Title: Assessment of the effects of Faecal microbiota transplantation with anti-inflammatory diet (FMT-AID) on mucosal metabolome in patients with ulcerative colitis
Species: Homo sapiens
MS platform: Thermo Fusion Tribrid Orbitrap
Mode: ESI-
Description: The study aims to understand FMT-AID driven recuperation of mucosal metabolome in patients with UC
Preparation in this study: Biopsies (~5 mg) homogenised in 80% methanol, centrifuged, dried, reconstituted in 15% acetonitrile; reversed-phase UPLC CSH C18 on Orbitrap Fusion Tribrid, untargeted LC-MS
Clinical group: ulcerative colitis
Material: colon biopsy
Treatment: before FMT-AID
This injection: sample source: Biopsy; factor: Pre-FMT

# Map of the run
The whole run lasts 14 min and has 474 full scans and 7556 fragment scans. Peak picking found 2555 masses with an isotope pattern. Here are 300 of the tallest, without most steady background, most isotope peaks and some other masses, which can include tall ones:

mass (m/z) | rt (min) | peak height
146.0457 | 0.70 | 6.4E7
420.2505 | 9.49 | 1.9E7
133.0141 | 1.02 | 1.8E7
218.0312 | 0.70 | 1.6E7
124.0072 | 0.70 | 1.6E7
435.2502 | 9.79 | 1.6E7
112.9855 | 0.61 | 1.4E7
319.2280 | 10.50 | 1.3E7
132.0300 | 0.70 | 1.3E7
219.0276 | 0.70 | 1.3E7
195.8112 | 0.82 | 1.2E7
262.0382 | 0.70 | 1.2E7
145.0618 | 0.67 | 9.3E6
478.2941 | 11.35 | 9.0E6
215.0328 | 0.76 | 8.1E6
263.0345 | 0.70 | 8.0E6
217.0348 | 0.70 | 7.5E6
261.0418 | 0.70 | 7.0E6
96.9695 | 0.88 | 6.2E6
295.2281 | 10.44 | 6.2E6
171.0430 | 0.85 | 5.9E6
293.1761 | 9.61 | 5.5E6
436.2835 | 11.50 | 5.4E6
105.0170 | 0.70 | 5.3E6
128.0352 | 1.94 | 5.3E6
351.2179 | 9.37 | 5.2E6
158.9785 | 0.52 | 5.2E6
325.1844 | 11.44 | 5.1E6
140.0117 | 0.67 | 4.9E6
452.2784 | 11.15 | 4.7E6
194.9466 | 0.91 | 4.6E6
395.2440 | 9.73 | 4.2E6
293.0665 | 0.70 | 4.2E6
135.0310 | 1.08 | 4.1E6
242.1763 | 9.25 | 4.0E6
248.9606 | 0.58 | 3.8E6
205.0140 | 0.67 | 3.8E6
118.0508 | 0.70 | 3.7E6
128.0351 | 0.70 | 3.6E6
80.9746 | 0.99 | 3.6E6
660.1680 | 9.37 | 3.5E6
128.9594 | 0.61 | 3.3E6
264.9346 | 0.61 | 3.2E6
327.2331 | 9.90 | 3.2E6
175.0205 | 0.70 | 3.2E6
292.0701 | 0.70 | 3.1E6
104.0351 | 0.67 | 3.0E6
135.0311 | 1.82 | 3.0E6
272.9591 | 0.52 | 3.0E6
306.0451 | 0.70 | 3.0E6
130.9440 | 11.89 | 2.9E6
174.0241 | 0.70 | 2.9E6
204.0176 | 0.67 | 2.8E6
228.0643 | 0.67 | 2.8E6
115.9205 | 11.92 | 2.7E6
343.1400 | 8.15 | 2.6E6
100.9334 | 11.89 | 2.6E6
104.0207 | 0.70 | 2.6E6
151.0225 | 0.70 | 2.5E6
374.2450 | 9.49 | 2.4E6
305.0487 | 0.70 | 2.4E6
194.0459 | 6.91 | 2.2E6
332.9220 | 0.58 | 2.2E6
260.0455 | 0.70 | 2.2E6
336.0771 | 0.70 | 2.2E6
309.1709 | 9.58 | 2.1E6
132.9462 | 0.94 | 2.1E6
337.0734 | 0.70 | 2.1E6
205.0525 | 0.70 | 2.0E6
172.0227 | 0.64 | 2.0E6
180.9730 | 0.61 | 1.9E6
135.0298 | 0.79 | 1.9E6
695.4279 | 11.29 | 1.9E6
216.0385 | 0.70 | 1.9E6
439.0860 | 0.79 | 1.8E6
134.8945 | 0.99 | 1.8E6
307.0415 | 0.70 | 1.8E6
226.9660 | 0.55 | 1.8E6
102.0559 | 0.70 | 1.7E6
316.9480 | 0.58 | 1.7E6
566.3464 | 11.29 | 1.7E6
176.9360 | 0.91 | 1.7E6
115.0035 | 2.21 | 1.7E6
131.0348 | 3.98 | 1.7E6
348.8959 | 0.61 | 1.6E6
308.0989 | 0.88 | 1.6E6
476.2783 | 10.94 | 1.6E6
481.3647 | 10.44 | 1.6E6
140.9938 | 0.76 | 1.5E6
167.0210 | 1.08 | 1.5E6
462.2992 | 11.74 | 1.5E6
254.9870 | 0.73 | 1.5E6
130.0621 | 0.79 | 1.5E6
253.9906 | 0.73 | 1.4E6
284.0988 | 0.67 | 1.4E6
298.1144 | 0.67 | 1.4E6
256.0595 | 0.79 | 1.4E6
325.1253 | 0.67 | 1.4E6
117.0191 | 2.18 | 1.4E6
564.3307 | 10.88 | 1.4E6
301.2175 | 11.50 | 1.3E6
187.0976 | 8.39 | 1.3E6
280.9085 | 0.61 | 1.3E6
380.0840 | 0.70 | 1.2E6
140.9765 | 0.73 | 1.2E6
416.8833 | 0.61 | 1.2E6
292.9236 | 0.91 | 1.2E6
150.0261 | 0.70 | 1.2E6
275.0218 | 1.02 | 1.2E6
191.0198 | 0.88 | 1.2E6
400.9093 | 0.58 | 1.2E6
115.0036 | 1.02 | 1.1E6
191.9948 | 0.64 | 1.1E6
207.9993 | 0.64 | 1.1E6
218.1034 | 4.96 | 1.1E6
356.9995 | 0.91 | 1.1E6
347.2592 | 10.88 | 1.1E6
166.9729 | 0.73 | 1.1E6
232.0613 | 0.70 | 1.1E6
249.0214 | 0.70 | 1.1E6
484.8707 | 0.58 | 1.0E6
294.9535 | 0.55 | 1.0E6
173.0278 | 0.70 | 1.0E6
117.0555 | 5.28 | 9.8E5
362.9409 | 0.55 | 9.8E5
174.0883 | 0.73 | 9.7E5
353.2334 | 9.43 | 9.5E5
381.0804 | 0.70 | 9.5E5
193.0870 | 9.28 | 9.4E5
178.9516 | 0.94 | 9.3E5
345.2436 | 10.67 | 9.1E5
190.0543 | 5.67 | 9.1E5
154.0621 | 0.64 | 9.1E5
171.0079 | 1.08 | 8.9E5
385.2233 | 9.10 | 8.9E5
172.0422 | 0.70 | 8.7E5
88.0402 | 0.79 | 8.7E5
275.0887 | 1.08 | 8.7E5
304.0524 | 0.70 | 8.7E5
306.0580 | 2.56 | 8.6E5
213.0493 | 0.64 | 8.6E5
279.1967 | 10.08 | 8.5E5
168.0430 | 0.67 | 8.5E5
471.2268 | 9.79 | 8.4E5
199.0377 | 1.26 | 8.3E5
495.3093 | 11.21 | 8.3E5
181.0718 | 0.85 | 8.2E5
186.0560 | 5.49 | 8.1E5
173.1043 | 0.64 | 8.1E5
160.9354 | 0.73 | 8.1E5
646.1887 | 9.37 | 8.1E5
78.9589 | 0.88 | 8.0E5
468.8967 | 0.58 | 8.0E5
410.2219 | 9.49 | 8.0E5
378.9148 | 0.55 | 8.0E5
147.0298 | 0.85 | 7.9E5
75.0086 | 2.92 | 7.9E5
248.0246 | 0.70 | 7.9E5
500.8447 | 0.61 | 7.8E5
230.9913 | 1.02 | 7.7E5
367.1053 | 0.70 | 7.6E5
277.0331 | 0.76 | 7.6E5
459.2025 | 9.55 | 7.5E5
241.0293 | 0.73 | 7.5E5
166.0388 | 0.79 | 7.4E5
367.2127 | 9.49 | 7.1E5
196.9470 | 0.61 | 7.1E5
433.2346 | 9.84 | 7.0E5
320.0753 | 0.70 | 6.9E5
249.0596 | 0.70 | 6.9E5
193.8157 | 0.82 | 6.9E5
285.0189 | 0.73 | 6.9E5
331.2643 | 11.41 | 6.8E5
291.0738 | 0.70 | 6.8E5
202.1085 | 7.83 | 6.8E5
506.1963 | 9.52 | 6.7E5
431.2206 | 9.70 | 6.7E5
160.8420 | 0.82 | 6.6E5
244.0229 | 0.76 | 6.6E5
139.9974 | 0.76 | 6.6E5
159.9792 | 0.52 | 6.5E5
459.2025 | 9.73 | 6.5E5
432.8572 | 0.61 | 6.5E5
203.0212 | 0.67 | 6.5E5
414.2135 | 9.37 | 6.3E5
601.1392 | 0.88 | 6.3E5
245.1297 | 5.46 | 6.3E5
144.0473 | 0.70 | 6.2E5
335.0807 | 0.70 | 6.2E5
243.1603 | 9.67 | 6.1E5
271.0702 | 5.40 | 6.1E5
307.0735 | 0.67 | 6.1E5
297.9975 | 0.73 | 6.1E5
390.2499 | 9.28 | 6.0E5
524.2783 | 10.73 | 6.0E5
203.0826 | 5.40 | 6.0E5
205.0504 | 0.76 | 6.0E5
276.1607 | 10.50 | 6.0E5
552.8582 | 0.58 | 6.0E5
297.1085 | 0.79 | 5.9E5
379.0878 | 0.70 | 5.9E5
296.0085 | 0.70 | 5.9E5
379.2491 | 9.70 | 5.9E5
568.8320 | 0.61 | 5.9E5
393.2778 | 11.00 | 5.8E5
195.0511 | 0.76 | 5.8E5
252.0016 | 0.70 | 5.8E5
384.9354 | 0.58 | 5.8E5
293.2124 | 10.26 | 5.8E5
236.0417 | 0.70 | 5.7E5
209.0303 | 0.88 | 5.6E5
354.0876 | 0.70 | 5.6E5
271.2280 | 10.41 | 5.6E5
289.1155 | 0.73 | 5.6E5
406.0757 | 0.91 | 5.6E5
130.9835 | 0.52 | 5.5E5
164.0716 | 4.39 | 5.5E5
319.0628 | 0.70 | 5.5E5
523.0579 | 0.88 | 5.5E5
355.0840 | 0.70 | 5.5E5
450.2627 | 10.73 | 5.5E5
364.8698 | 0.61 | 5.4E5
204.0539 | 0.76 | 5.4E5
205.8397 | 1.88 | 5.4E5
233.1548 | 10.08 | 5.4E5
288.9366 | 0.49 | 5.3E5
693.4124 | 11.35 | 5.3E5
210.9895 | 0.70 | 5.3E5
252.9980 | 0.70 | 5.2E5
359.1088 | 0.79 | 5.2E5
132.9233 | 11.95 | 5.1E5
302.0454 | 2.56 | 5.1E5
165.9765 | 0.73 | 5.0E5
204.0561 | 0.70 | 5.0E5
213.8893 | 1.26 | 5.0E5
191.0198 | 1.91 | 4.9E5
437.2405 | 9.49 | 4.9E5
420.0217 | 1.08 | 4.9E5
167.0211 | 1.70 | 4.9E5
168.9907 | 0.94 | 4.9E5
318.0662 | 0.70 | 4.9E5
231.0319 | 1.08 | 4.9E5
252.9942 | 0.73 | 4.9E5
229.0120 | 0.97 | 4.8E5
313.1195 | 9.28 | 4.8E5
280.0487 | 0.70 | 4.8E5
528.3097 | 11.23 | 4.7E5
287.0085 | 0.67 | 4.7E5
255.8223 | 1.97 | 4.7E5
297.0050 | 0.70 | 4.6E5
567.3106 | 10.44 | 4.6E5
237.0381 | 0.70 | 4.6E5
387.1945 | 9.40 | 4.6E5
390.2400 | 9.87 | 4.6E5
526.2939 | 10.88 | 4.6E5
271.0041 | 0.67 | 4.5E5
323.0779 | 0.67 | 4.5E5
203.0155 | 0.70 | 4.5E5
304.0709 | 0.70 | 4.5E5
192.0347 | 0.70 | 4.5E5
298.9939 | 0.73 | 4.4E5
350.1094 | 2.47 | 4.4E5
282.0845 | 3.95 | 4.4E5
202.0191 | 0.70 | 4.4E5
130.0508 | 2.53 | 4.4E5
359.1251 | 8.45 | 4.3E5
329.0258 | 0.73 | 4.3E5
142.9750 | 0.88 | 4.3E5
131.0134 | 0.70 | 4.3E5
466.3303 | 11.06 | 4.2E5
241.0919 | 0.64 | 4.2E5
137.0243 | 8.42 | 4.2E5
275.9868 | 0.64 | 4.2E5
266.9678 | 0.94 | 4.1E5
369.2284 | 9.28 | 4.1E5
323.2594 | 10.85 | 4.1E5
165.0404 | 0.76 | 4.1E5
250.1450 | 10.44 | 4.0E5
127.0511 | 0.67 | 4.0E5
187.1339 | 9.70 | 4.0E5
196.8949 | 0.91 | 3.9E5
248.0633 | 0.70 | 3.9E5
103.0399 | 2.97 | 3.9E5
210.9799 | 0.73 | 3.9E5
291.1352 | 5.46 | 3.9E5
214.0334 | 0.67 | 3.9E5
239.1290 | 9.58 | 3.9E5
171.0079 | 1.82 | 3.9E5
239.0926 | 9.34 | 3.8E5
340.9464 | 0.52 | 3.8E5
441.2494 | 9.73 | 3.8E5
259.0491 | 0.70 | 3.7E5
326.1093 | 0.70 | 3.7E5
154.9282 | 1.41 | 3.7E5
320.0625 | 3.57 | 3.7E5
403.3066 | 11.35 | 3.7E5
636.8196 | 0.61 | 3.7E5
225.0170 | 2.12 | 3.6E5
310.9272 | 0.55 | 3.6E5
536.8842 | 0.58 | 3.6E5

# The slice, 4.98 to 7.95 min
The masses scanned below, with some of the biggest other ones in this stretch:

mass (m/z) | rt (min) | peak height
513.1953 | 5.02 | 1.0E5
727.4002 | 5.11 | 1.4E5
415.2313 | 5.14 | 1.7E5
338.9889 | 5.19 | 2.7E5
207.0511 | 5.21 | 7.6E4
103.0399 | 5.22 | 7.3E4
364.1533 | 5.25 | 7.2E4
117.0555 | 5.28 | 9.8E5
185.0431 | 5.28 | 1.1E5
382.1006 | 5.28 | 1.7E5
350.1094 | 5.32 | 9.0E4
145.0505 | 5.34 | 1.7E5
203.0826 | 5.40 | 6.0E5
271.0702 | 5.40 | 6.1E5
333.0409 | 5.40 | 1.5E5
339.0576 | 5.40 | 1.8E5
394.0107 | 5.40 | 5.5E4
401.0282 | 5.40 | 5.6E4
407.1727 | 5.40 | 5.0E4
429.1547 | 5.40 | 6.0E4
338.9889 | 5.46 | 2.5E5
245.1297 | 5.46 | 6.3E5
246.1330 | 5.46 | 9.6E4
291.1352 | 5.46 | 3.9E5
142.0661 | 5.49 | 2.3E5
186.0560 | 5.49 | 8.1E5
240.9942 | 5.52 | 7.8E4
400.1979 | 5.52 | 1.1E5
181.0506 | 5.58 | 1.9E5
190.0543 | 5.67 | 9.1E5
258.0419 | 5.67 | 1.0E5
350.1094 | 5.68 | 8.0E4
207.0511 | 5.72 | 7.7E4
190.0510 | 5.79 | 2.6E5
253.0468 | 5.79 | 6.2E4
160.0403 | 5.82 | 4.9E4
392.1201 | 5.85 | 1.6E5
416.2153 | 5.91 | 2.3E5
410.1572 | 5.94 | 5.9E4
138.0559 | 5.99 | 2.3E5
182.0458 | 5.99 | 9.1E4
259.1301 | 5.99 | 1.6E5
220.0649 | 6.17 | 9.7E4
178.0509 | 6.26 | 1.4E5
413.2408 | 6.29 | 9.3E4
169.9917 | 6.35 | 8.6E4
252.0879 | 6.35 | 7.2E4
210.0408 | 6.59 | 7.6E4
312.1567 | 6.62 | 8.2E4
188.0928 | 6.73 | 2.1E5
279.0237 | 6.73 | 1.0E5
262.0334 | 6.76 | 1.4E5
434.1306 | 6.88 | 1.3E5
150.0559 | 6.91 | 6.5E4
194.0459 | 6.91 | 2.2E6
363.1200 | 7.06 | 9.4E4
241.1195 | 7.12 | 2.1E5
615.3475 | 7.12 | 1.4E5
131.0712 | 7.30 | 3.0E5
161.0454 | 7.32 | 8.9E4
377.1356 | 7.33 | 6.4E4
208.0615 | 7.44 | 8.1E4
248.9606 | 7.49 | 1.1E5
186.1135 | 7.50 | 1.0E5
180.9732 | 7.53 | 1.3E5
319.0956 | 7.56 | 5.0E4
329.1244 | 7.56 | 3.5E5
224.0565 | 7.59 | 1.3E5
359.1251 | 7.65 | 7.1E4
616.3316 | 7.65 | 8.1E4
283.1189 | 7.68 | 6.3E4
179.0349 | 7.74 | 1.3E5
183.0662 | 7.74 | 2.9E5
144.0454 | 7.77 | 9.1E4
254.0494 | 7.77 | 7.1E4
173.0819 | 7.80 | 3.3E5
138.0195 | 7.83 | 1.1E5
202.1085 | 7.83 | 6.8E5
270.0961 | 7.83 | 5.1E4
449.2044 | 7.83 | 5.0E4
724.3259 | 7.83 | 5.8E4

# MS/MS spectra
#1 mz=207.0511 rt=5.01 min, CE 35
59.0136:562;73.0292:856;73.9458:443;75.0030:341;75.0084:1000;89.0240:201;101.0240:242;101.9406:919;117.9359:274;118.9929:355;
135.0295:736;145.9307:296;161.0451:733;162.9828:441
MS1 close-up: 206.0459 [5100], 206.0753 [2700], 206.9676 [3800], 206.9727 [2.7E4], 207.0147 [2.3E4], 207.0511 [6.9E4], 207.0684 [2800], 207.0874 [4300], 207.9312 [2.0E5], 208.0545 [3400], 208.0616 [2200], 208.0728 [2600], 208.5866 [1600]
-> Ion formula C7H11O7-; adduct and structure open. (p = 0.99).
Peak assignments: 59.0136 = C2H3O2- | 73.0292 = C3H5O2- | 75.0084 = C2H3O3- | 89.0240 = C3H5O3- | 101.0240 = C4H5O3- | 135.0295 = C4H7O5- loss of C3H4O2 | 161.0451 = C6H9O5- loss of CH2O2

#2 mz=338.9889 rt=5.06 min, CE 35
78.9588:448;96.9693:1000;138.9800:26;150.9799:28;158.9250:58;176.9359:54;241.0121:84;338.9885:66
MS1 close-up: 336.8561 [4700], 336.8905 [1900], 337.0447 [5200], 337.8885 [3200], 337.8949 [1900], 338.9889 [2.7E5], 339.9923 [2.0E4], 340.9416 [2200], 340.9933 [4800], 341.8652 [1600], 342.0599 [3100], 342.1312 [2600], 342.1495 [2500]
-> Ion C6H13O12P2-, likely [M-H]- of C6H14O12P2; structure open. (p = 0.99). Likely class: Organooxygen compounds.
Peak assignments: 78.9588 = O3P- | 96.9693 = H2O4P- | 241.0121 = C6H10O8P- loss of H3PO4 | 338.9885 = C6H13O12P2- precursor

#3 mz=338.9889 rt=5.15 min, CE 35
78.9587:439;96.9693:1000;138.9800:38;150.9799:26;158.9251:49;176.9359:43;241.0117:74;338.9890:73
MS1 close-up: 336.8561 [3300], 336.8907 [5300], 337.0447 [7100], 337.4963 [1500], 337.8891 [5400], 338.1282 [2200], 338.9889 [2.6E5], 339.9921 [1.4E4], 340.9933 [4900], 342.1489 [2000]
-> Ion C6H13O12P2-, likely [M-H]- of C6H14O12P2; structure open. (p = 0.99). Likely class: Organooxygen compounds.
Peak assignments: 78.9587 = O3P- | 96.9693 = H2O4P- | 241.0117 = C6H10O8P- loss of H3PO4 | 338.9890 = C6H13O12P2- precursor

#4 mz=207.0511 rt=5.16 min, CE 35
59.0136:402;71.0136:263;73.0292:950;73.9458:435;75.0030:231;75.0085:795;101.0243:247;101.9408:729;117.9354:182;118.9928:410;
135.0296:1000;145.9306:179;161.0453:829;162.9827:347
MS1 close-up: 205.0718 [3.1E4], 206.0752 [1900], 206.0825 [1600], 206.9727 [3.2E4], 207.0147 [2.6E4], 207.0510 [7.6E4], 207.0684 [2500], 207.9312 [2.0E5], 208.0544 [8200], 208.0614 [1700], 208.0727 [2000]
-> Ion formula C7H11O7-; adduct and structure open. (p = 0.99).
Peak assignments: 59.0136 = C2H3O2- | 71.0136 = C3H3O2- | 73.0292 = C3H5O2- | 75.0085 = C2H3O3- | 101.0243 = C4H5O3- | 135.0296 = C4H7O5- loss of C3H4O2 | 161.0453 = C6H9O5- loss of CH2O2

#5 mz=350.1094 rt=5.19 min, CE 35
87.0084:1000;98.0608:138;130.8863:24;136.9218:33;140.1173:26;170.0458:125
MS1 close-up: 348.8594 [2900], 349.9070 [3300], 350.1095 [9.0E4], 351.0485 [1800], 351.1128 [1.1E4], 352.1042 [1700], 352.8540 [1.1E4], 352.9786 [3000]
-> Ion C13H20NO10-, likely [M-H]- of C13H21NO10; structure open. (p = 0.95).
Peak assignments: 87.0084 = C3H3O3- | 98.0608 = C5H8NO- | 170.0458 = C7H8NO4-
Possible structures for C13H21NO10 [M-H]- (probability): N-Acetyl-9-O-acetylneuraminic acid, CC(=O)NC1C(O)CC(O)(C(=O)O)OC1C(O)C(O)COC(C)=O: 47% | 7-O-Acetyl-N-acetylneuraminic acid, CC(=O)NC1C(O)CC(O)(C(=O)O)OC1C(OC(C)=O)C(O)CO: 10% | CC(=O)NC(C(O)CC(=O)C(=O)O)C(O)C(O)C(O)COC(C)=O: 5% | CC(=O)NC1C(O)CC(O)(C(=O)O)OC1C(O)C(CO)OC(C)=O: 4% | CC(=O)NC1C(OC(C)=O)CC(O)(C(=O)O)OC1C(O)C(O)CO: 3% | other: 31%

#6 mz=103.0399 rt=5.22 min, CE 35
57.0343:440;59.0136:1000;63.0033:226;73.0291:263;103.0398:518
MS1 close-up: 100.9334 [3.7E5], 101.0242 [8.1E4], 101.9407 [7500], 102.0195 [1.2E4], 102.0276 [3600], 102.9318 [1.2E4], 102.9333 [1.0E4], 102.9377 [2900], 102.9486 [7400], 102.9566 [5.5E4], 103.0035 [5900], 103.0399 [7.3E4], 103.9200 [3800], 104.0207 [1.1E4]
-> Ion formula C4H7O3-; adduct and structure open. (p = 1.00). Likely class: Organooxygen compounds.
Peak assignments: 57.0343 = C3H5O- loss of CH2O2 | 59.0136 = C2H3O2- loss of C2H4O | 73.0291 = C3H5O2- loss of CH2O | 103.0398 = C4H7O3- precursor

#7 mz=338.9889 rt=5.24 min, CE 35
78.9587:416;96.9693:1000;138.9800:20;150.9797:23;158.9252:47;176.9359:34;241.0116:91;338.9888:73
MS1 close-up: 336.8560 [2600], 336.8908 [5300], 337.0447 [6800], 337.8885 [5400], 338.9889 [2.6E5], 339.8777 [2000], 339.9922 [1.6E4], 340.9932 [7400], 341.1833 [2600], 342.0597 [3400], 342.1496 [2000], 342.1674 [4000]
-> Ion C6H13O12P2-, likely [M-H]- of C6H14O12P2; structure open. (p = 0.99). Likely class: Organooxygen compounds.
Peak assignments: 78.9587 = O3P- | 96.9693 = H2O4P- | 241.0116 = C6H10O8P- loss of H3PO4 | 338.9888 = C6H13O12P2- precursor

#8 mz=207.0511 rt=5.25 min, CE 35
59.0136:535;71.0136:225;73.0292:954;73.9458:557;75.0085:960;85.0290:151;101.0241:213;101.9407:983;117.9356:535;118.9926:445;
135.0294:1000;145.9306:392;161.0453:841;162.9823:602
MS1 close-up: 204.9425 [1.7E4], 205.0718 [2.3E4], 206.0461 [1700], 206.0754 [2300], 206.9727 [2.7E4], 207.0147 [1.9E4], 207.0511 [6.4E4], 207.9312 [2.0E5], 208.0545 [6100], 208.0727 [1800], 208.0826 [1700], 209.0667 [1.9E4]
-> Ion formula C7H11O7-; adduct and structure open. (p = 0.99).
Peak assignments: 59.0136 = C2H3O2- | 71.0136 = C3H3O2- | 73.0292 = C3H5O2- | 75.0085 = C2H3O3- | 85.0290 = C4H5O2- | 101.0241 = C4H5O3- | 135.0294 = C4H7O5- loss of C3H4O2 | 161.0453 = C6H9O5- loss of CH2O2

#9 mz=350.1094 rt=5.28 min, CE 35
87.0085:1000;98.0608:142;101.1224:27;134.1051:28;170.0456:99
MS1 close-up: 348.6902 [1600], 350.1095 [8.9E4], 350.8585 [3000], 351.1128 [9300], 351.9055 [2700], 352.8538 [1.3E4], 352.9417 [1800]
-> Ion C13H20NO10-, likely [M-H]- of C13H21NO10; structure open. (p = 0.96).
Peak assignments: 87.0085 = C3H3O3- | 98.0608 = C5H8NO- | 170.0456 = C7H8NO4-
Possible structures for C13H21NO10 [M-H]- (probability): N-Acetyl-9-O-acetylneuraminic acid, CC(=O)NC1C(O)CC(O)(C(=O)O)OC1C(O)C(O)COC(C)=O: 47% | 7-O-Acetyl-N-acetylneuraminic acid, CC(=O)NC1C(O)CC(O)(C(=O)O)OC1C(OC(C)=O)C(O)CO: 10% | CC(=O)NC(C(O)CC(=O)C(=O)O)C(O)C(O)C(O)COC(C)=O: 5% | CC(=O)NC1C(O)CC(O)(C(=O)O)OC1C(O)C(CO)OC(C)=O: 4% | CC(=O)NC1C(OC(C)=O)CC(O)(C(=O)O)OC1C(O)C(O)CO: 3% | other: 31%

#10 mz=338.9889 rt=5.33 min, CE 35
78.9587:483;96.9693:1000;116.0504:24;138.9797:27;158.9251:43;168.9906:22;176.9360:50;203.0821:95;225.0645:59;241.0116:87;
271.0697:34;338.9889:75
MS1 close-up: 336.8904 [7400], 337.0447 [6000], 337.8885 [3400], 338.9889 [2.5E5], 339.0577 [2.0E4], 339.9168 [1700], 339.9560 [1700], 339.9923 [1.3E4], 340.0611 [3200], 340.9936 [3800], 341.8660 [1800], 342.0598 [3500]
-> Ion C6H13O12P2-, likely [M-H]- of C6H14O12P2; structure open. (p = 0.98). Likely class: Organooxygen compounds.
Peak assignments: 78.9587 = O3P- | 96.9693 = H2O4P- | 241.0116 = C6H10O8P- loss of H3PO4 | 338.9889 = C6H13O12P2- precursor

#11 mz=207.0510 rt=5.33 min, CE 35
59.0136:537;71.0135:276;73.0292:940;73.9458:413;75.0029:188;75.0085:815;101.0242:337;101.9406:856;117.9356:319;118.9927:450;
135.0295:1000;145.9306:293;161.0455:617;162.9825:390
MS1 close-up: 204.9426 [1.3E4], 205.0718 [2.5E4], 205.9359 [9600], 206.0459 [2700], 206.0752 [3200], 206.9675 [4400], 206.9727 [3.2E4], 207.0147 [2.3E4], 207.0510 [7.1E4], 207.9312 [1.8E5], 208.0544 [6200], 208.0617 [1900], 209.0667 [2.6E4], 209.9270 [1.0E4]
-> Ion formula C7H11O7-; adduct and structure open. (p = 0.99).
Peak assignments: 59.0136 = C2H3O2- | 71.0135 = C3H3O2- | 73.0292 = C3H5O2- | 75.0085 = C2H3O3- | 101.0242 = C4H5O3- | 135.0295 = C4H7O5- loss of C3H4O2 | 161.0455 = C6H9O5- loss of CH2O2

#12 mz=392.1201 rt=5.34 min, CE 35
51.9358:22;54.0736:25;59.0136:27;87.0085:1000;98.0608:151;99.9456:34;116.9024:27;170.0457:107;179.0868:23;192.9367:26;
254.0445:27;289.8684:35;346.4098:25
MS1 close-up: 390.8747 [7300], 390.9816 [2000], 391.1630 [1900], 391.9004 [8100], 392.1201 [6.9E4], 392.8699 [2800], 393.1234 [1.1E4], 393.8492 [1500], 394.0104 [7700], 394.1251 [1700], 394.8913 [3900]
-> Ion C15H22NO11-, likely [M-H]- of C15H23NO11; structure open. (p = 0.91). Likely class: Organooxygen compounds.
Peak assignments: 87.0085 = C3H3O3- | 98.0608 = C5H8NO- | 170.0457 = C7H8NO4-
Possible structures for C15H23NO11 [M-H]- (probability): CC(=O)NC1C(O)CC(O)(C(=O)O)OC1C(O)C(COC(C)=O)OC(C)=O: 18% | CC(=O)NC1C(O)CC(O)(C(=O)O)OC1C(OC(C)=O)C(O)COC(C)=O: 12% | CC(=O)NC(C(O)CC(=O)C(=O)O)C(O)C(OC(C)=O)C(O)COC(C)=O: 3% | other: 67%

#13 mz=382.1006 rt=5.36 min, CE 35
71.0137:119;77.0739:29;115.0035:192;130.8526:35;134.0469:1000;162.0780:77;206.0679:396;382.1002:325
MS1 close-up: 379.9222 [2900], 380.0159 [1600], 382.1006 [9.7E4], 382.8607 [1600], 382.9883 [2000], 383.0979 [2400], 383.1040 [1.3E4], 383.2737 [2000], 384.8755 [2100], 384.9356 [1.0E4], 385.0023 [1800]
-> Putatively S-N6-succinyladenosine (C14H17N5O8, [M-H]-): C1(O)C(O)C(CO)OC1n1cnc2c(NC(CC(=O)O)C(=O)O)ncnc21. Belongs to Purine nucleosides.
Peak assignments: 71.0137 = C3H3O2- | 115.0035 = C4H3O4- (*C(CC(=O)O)C(=O)O) | 134.0469 = C5H4N5- deprotonated adenine | 162.0780 = C7H8N5- | 206.0679 = C8H8N5O2- | 382.1002 = C14H16N5O8- precursor

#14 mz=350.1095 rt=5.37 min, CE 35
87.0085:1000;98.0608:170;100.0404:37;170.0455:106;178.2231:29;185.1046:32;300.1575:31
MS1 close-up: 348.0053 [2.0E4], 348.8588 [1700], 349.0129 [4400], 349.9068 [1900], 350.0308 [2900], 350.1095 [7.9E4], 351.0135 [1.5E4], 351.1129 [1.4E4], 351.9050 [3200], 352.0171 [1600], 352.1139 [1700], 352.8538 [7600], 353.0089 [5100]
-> Ion C13H20NO10-, likely [M-H]- of C13H21NO10; structure open. (p = 0.96). Likely class: Organooxygen compounds.
Peak assignments: 87.0085 = C3H3O3- | 98.0608 = C5H8NO- | 170.0455 = C7H8NO4-
Possible structures for C13H21NO10 [M-H]- (probability): N-Acetyl-9-O-acetylneuraminic acid, CC(=O)NC1C(O)CC(O)(C(=O)O)OC1C(O)C(O)COC(C)=O: 47% | 7-O-Acetyl-N-acetylneuraminic acid, CC(=O)NC1C(O)CC(O)(C(=O)O)OC1C(OC(C)=O)C(O)CO: 10% | CC(=O)NC(C(O)CC(=O)C(=O)O)C(O)C(O)C(O)COC(C)=O: 5% | CC(=O)NC1C(O)CC(O)(C(=O)O)OC1C(O)C(CO)OC(C)=O: 4% | CC(=O)NC1C(OC(C)=O)CC(O)(C(=O)O)OC1C(O)C(O)CO: 3% | other: 31%

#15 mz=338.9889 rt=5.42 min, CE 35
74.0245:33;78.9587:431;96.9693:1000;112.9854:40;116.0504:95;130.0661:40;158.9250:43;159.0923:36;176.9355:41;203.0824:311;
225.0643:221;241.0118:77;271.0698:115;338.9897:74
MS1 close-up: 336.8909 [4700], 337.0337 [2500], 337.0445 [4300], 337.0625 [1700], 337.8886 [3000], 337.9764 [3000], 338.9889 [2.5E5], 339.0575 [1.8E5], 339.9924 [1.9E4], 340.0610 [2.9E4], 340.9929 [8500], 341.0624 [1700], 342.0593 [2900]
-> Ion C6H13O12P2-, likely [M-H]- of C6H14O12P2; structure open. (p = 1.00). Likely class: Organooxygen compounds.
Peak assignments: 78.9587 = O3P- | 96.9693 = H2O4P- | 241.0118 = C6H10O8P- loss of H3PO4 | 338.9897 = C6H13O12P2- precursor

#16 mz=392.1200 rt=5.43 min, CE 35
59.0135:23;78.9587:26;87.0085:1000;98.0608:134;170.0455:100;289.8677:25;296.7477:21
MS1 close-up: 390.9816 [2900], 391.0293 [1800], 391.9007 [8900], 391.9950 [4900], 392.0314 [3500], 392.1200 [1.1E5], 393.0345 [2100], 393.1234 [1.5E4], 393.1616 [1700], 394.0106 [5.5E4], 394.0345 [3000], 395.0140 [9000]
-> Ion C15H22NO11-, likely [M-H]- of C15H23NO11; structure open. (p = 0.92). Likely class: Organooxygen compounds.
Peak assignments: 87.0085 = C3H3O3- | 98.0608 = C5H8NO- | 170.0455 = C7H8NO4-
Possible structures for C15H23NO11 [M-H]- (probability): CC(=O)NC1C(O)CC(O)(C(=O)O)OC1C(O)C(COC(C)=O)OC(C)=O: 18% | CC(=O)NC1C(O)CC(O)(C(=O)O)OC1C(OC(C)=O)C(O)COC(C)=O: 12% | CC(=O)NC(C(O)CC(=O)C(=O)O)C(O)C(OC(C)=O)C(O)COC(C)=O: 3% | other: 67%

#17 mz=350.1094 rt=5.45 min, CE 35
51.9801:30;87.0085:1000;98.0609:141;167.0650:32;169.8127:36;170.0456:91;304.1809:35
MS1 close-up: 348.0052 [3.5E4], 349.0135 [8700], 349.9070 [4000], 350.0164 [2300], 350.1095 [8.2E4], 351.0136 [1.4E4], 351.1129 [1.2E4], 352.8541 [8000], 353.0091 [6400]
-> Ion C13H20NO10-, likely [M-H]- of C13H21NO10; structure open. (p = 0.95). Likely class: Organooxygen compounds.
Peak assignments: 87.0085 = C3H3O3- | 98.0609 = C5H8NO- | 170.0456 = C7H8NO4-
Possible structures for C13H21NO10 [M-H]- (probability): N-Acetyl-9-O-acetylneuraminic acid, CC(=O)NC1C(O)CC(O)(C(=O)O)OC1C(O)C(O)COC(C)=O: 47% | 7-O-Acetyl-N-acetylneuraminic acid, CC(=O)NC1C(O)CC(O)(C(=O)O)OC1C(OC(C)=O)C(O)CO: 10% | CC(=O)NC(C(O)CC(=O)C(=O)O)C(O)C(O)C(O)COC(C)=O: 5% | CC(=O)NC1C(O)CC(O)(C(=O)O)OC1C(O)C(CO)OC(C)=O: 4% | CC(=O)NC1C(OC(C)=O)CC(O)(C(=O)O)OC1C(O)C(O)CO: 3% | other: 31%

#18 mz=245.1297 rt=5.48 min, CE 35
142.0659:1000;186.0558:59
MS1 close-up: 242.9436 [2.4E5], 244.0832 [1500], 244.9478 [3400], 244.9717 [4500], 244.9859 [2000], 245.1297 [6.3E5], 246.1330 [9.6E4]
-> [M-H]- of C14H18N2O2, probably Hypaphorine, C[N+](C)(C)C(Cc1c[nH]c2ccccc12)C(=O)O. (p = 0.73).
Peak assignments: 142.0659 = C10H8N- | 186.0558 = C11H8NO2- (*C(Cc1c[nH]c2ccccc12)C(=O)O)
Possible structures for C14H19N2O2 [M-H]- (probability): Hypaphorine, C[N+](C)(C)C(Cc1c[nH]c2ccccc12)C(=O)O: 73% | [1-carboxy-2-(1H-indol-2-yl)ethyl]-trimethylazanium, C[N+](C)(C)C(Cc1cc2ccccc2[nH]1)C(=O)O: 22% | other: 5%

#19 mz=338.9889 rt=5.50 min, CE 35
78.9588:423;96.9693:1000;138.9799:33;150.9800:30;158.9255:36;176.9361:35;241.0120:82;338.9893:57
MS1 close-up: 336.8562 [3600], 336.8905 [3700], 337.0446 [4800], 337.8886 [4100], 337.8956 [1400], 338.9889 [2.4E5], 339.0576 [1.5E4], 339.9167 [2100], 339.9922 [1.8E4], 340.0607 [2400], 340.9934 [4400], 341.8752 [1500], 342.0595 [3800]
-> Ion C6H13O12P2-, likely [M-H]- of C6H14O12P2; structure open. (p = 0.99). Likely class: Organooxygen compounds.
Peak assignments: 78.9588 = O3P- | 96.9693 = H2O4P- | 241.0120 = C6H10O8P- loss of H3PO4 | 338.9893 = C6H13O12P2- precursor

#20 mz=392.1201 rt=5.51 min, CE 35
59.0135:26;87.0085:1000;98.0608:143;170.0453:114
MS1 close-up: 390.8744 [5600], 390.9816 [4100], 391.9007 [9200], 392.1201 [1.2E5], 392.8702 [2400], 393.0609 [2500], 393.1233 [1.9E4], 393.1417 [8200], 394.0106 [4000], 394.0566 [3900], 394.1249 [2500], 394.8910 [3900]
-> Ion C15H22NO11-, likely [M-H]- of C15H23NO11; structure open. (p = 0.92). Likely class: Organooxygen compounds.
Peak assignments: 87.0085 = C3H3O3- | 98.0608 = C5H8NO- | 170.0453 = C7H8NO4-
Possible structures for C15H23NO11 [M-H]- (probability): CC(=O)NC1C(O)CC(O)(C(=O)O)OC1C(O)C(COC(C)=O)OC(C)=O: 18% | CC(=O)NC1C(O)CC(O)(C(=O)O)OC1C(OC(C)=O)C(O)COC(C)=O: 12% | CC(=O)NC(C(O)CC(=O)C(=O)O)C(O)C(OC(C)=O)C(O)COC(C)=O: 3% | other: 67%

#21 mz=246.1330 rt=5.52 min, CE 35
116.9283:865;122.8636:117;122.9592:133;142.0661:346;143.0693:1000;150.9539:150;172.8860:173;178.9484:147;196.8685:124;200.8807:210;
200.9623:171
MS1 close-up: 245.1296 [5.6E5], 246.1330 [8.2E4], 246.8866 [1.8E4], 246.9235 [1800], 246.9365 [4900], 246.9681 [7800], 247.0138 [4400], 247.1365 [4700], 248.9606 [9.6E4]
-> Ion formula C14H17N2O2-; adduct and structure open. What was isolated is the M+1 isotope of that ion.

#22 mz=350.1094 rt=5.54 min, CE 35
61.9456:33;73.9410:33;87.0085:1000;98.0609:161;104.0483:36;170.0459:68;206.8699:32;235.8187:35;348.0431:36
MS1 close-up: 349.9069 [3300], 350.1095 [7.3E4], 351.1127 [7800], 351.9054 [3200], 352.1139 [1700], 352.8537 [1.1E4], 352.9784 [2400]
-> Ion C13H20NO10-, likely [M-H]- of C13H21NO10; structure open. (p = 0.94). Likely class: Organooxygen compounds.
Peak assignments: 87.0085 = C3H3O3- | 98.0609 = C5H8NO- | 170.0459 = C7H8NO4-
Possible structures for C13H21NO10 [M-H]- (probability): N-Acetyl-9-O-acetylneuraminic acid, CC(=O)NC1C(O)CC(O)(C(=O)O)OC1C(O)C(O)COC(C)=O: 47% | 7-O-Acetyl-N-acetylneuraminic acid, CC(=O)NC1C(O)CC(O)(C(=O)O)OC1C(OC(C)=O)C(O)CO: 10% | CC(=O)NC(C(O)CC(=O)C(=O)O)C(O)C(O)C(O)COC(C)=O: 5% | CC(=O)NC1C(O)CC(O)(C(=O)O)OC1C(O)C(CO)OC(C)=O: 4% | CC(=O)NC1C(OC(C)=O)CC(O)(C(=O)O)OC1C(O)C(O)CO: 3% | other: 31%

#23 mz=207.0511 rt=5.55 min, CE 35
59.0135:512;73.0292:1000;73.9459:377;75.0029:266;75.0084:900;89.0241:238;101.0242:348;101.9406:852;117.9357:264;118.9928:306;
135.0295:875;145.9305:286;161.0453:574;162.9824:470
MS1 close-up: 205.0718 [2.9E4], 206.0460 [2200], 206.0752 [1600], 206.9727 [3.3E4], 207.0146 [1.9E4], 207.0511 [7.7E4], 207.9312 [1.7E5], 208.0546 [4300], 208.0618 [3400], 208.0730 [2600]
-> Ion formula C7H11O7-; adduct and structure open. (p = 0.99).
Peak assignments: 59.0135 = C2H3O2- | 73.0292 = C3H5O2- | 75.0084 = C2H3O3- | 89.0241 = C3H5O3- | 101.0242 = C4H5O3- | 135.0295 = C4H7O5- loss of C3H4O2 | 161.0453 = C6H9O5- loss of CH2O2

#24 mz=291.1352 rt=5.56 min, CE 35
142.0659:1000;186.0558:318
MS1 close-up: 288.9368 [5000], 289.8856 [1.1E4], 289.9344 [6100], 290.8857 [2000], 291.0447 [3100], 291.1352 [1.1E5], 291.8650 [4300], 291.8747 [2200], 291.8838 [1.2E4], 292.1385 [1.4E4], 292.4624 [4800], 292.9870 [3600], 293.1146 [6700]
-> Appears at about the same time as scan 18, and together they fit one molecule, C14H18N2O2, as [M-H]- there and [M+HCOO]- here. That would make the ion C15H19N2O4-.
Peak assignments: 142.0659 = C10H8N- | 186.0558 = C11H8NO2-

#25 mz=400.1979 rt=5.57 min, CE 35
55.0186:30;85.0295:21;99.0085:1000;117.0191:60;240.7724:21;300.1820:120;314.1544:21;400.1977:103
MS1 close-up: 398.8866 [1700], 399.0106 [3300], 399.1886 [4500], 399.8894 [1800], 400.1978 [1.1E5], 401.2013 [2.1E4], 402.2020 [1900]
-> Tentative composition C19H30NO8-. (p = 0.86).
Peak assignments: 99.0085 = C4H3O3- | 117.0191 = C4H5O4- | 300.1820 = C15H26NO5- | 400.1977 = C19H30NO8- precursor

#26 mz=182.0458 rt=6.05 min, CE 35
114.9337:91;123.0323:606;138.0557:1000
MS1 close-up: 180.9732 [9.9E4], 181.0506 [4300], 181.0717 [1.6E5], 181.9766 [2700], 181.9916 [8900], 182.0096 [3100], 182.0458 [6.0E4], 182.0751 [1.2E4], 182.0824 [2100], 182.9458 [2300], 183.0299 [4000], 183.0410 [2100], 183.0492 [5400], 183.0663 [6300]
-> Ion formula C8H8NO4-; adduct and structure open. (p = 0.97).
Peak assignments: 123.0323 = C6H5NO2-• | 138.0557 = C7H8NO2- loss of CO2

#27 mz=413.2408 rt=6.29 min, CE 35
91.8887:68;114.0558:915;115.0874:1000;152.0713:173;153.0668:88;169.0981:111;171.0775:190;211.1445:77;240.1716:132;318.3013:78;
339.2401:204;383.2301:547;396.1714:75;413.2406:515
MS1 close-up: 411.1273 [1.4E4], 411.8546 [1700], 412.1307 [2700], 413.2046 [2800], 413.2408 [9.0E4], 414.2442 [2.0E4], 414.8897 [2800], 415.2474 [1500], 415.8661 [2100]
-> Ion C19H33N4O6-, likely [M-H]- of C19H34N4O6; structure open. (p = 0.98). Likely class: Polypeptides.
Peak assignments: 114.0558 = C5H8NO2- | 115.0874 = C5H11N2O- | 152.0713 = C8H10NO2- | 153.0668 = C7H9N2O2- | 169.0981 = C8H13N2O2- | 171.0775 = C7H11N2O3- | 211.1445 = C11H19N2O2- | 240.1716 = C12H22N3O2- | 339.2401 = C17H31N4O3- loss of C2H2O3 | 383.2301 = C18H31N4O5- loss of CH2O | 413.2406 = C19H33N4O6- precursor

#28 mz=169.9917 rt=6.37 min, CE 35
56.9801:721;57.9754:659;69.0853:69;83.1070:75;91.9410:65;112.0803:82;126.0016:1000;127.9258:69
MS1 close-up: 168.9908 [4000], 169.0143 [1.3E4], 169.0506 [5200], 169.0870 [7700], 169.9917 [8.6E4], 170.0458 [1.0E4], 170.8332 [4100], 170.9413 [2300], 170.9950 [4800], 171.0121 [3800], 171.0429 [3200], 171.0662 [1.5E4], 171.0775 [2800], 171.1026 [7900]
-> Ion C6H4NO3S-, likely [M-H]- of C6H5NO3S; structure open. (p = 0.98).
Peak assignments: 56.9801 = C2HS- | 57.9754 = CNS- | 126.0016 = C5H4NOS- loss of CO2
Possible structures for C6H5NO3S [M-H]- (probability): 2-acetyl-1,3-thiazole-4-carboxylic acid, CC(=O)c1nc(C(=O)O)cs1: 23% | 5-acetyl-1,3-thiazole-2-carboxylic acid, CC(=O)c1cnc(C(=O)O)s1: 4% | 2-acetyl-1,3-thiazole-5-carboxylic acid, CC(=O)c1ncc(C(=O)O)s1: 3% | other: 70%

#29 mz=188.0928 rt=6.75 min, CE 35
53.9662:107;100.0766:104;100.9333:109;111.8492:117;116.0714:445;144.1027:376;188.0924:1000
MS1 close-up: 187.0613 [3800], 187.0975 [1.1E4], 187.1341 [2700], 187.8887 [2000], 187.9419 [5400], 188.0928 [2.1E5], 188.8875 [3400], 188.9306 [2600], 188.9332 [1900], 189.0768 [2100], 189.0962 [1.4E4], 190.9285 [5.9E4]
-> Ion C8H14NO4-, likely [M-H]- of C8H15NO4; structure open. (p = 0.97). Likely class: Carboxylic acids and derivatives.
Peak assignments: 100.0766 = C5H10NO- loss of C3H4O3 | 116.0714 = C5H10NO2- loss of C3H4O2 | 144.1027 = C7H14NO2- loss of CO2 | 188.0924 = C8H14NO4- precursor
Possible structures for C8H15NO4 [M-H]- (probability): N-Lactoyl-valine (N-Lac-Val), CC(O)C(=O)NC(C(=O)O)C(C)C: 44% | other: 56%

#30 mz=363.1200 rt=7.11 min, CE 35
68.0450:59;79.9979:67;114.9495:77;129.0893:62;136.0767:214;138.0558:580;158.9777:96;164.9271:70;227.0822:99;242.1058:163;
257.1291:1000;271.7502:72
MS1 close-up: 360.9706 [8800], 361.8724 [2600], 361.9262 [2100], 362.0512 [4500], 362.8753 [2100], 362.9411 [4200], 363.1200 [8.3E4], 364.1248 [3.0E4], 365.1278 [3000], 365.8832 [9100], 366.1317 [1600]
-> Tentative composition C17H19N2O7-. (p = 0.57).
Peak assignments: 136.0767 = C8H10NO- | 138.0558 = C7H8NO2- | 227.0822 = C13H11N2O2- | 242.1058 = C14H14N2O2-• | 257.1291 = C15H17N2O2-

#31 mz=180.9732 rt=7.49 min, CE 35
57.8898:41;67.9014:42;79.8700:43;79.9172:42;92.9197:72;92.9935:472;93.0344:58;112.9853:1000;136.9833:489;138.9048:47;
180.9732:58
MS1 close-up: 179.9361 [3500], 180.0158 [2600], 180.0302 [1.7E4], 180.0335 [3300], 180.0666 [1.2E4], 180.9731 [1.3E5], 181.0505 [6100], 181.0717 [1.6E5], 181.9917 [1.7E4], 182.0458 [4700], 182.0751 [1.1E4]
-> [M-H+HCOONa]- of C2HF3O2; best candidate, uncertain: Trifluoroacetic acid, O=C(O)C(F)(F)F. Another ion of the same compound would help confirm this. (p = 0.68) The spectrum may be mixed.
Peak assignments: 112.9853 = C2F3O2- loss of CHNaO2 | 136.9833 = C2HF3NaO2- loss of CO2 | 180.9732 = C3HF3NaO4- precursor

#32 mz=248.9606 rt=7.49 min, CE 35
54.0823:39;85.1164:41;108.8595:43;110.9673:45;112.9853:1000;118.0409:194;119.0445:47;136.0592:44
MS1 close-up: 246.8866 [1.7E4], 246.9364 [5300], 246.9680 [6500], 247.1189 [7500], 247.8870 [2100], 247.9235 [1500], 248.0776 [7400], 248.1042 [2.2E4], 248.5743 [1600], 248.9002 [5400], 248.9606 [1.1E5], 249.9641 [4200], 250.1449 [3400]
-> Likely inorganic or metal-containing ion. This scan alone may not settle the call. (p = 0.78)

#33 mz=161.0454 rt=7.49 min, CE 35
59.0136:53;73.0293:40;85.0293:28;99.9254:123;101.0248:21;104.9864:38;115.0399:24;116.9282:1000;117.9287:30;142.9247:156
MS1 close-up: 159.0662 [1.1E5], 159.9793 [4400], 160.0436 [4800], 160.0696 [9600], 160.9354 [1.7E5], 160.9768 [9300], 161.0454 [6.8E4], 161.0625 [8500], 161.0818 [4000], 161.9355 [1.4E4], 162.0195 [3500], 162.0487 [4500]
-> Likely inorganic or metal-containing ion. (p = 0.80) The spectrum may be mixed.

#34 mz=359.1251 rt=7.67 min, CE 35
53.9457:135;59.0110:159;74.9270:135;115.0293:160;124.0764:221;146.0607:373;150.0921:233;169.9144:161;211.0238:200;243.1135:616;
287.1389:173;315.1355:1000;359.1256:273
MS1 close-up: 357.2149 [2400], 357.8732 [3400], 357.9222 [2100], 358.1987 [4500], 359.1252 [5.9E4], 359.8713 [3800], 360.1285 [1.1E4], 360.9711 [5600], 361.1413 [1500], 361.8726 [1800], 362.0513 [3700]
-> Ion C18H19N2O6-, likely [M-H]- of C18H20N2O6; structure open. (p = 0.93). Likely class: Tetrapyrroles and derivatives.
Peak assignments: 124.0764 = C7H10NO- | 146.0607 = C9H8NO- | 150.0921 = C9H12NO- | 211.0238 = C9H7O6- | 243.1135 = C14H15N2O2- | 287.1389 = C16H19N2O3- loss of C2O3 | 359.1256 = C18H19N2O6- precursor
Possible structures for C18H20N2O6 [M-H]- (probability): CC1=C(CCC(=O)O)C(=Cc2[nH]c(C=O)c(C)c2CCC(=O)O)NC1=O (in silico): 12% | other: 88%

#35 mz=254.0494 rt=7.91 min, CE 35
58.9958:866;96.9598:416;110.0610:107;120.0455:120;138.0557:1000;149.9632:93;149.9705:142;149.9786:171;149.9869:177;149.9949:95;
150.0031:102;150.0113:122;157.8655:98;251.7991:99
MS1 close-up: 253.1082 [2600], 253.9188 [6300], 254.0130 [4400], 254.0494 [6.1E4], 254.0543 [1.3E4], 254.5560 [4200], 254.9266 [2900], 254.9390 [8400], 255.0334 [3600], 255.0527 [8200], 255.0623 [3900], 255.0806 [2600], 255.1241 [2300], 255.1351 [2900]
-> Ion C11H12NO4S-, likely [M-H]- of C11H13NO4S; structure open. (p = 0.92).
Peak assignments: 58.9958 = C2H3S- | 96.9598 = HO4S- | 110.0610 = C6H8NO- | 120.0455 = C7H6NO- | 138.0557 = C7H8NO2- | 149.9869 = C3H4NO4S-
Possible structures for C11H13NO4S [M-H]- (probability): 5-(1,4-thiazepane-4-carbonyl)furan-2-carboxylic acid, O=C(O)c1ccc(C(=O)N2CCCSCC2)o1: 27% | other: 73%

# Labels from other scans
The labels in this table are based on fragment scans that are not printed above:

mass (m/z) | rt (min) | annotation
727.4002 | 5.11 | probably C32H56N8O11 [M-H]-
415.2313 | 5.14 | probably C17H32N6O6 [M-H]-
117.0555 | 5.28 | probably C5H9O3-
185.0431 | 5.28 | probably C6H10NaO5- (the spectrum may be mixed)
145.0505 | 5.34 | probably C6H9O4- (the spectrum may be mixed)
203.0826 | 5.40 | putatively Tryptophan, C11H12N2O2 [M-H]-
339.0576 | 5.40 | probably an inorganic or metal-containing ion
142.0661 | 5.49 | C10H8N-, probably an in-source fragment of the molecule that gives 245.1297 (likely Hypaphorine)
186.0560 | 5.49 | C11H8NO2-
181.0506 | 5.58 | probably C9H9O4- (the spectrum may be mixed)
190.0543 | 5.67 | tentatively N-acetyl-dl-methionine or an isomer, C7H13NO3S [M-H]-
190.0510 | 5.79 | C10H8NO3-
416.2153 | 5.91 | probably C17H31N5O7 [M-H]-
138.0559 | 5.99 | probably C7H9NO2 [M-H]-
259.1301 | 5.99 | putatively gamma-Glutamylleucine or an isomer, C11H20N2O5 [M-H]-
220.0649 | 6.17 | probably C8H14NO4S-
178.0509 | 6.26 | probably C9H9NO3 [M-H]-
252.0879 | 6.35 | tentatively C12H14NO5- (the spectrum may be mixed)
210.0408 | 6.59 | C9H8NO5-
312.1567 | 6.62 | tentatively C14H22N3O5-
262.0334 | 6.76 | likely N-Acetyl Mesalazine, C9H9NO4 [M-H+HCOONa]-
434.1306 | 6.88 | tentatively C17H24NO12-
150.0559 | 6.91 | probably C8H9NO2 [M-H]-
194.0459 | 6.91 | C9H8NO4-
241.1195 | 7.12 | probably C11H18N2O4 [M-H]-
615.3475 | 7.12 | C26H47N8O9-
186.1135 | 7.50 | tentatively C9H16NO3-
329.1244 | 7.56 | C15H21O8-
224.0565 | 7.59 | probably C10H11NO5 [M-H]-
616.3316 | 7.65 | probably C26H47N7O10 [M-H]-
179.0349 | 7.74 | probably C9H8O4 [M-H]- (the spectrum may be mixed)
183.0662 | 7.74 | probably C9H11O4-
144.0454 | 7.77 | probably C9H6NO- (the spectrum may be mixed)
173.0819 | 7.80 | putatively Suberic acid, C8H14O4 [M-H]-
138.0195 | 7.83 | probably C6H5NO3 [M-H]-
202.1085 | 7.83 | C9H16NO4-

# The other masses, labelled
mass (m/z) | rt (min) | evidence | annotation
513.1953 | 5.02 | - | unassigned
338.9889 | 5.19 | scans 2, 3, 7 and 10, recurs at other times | probably C6H14O12P2 [M-H]- (perhaps background, or a peak's tail)
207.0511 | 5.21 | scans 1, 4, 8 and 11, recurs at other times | C7H11O7- (perhaps background, or a peak's tail)
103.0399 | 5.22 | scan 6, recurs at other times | C4H7O3- (perhaps background, or a peak's tail)
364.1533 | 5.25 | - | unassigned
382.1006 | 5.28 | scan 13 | putatively S-N6-succinyladenosine, C14H17N5O8 [M-H]-
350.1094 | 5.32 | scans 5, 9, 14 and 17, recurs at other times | probably C13H21NO10 [M-H]- (perhaps background, or a peak's tail)
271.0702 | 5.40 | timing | probably [M-H+HCOONa]- of the molecule that gives 203.0826 (putatively Tryptophan)
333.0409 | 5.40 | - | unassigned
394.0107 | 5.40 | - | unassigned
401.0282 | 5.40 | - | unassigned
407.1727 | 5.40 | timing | probably [2M-H]- of the molecule that gives 203.0826 (putatively Tryptophan)
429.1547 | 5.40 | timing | probably [2M+Na-2H]- of the molecule that gives 203.0826 (putatively Tryptophan)
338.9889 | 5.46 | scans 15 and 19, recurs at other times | probably C6H14O12P2 [M-H]- (perhaps background, or a peak's tail)
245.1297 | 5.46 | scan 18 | likely Hypaphorine, C14H18N2O2 [M-H]-
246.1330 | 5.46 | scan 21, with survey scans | probably an isotope peak of 245.1297
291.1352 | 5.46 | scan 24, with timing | probably [M+HCOO]- of the molecule that gives 245.1297 (likely Hypaphorine)
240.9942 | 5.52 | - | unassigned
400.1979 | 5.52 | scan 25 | tentatively C19H30NO8-
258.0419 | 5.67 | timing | probably [M-H+HCOONa]- of the molecule that gives 190.0543 (tentatively N-acetyl-dl-methionine or an isomer)
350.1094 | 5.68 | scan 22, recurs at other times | probably C13H21NO10 [M-H]- (perhaps background, or a peak's tail)
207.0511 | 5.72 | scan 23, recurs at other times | C7H11O7- (perhaps background, or a peak's tail)
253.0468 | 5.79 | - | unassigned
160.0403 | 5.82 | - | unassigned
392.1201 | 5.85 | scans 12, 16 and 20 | probably C15H23NO11 [M-H]-
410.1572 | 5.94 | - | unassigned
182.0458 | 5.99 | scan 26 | C8H8NO4-
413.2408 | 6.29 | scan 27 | probably C19H34N4O6 [M-H]-
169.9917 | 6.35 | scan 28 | probably C6H5NO3S [M-H]-
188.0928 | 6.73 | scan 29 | probably C8H15NO4 [M-H]-
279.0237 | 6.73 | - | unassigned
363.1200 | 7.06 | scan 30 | tentatively C17H19N2O7-
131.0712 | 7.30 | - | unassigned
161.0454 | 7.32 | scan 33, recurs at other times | probably an inorganic or metal-containing ion (perhaps background, or a peak's tail)
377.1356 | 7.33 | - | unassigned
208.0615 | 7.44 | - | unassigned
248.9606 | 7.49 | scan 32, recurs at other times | probably an inorganic or metal-containing ion (perhaps background, or a peak's tail)
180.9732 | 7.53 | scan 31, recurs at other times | tentatively Trifluoroacetic acid, C2HF3O2 [M-H+HCOONa]- (the spectrum may be mixed), usually a lab contaminant (perhaps background, or a peak's tail)
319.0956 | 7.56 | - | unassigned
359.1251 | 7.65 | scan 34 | probably C18H20N2O6 [M-H]-
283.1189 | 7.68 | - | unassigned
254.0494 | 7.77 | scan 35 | probably C11H13NO4S [M-H]-
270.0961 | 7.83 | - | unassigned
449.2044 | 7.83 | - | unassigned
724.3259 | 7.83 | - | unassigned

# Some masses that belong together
- At 5.40 min, 4 masses probably come from one molecule, putatively Tryptophan (C11H12N2O2): 203.0826 [M-H]-, 271.0702 [M-H+HCOONa]-, 407.1727 [2M-H]- and 429.1547 [2M+Na-2H]-.
- At 5.46 min, 3 masses probably come from one molecule, likely Hypaphorine (C14H18N2O2): 245.1297 [M-H]-, 291.1352 [M+HCOO]- and 142.0661 fragment.
- At 5.67 min, 2 masses probably come from one molecule, tentatively N-acetyl-dl-methionine or an isomer (C7H13NO3S): 190.0543 [M-H]- and 258.0419 [M-H+HCOONa]-.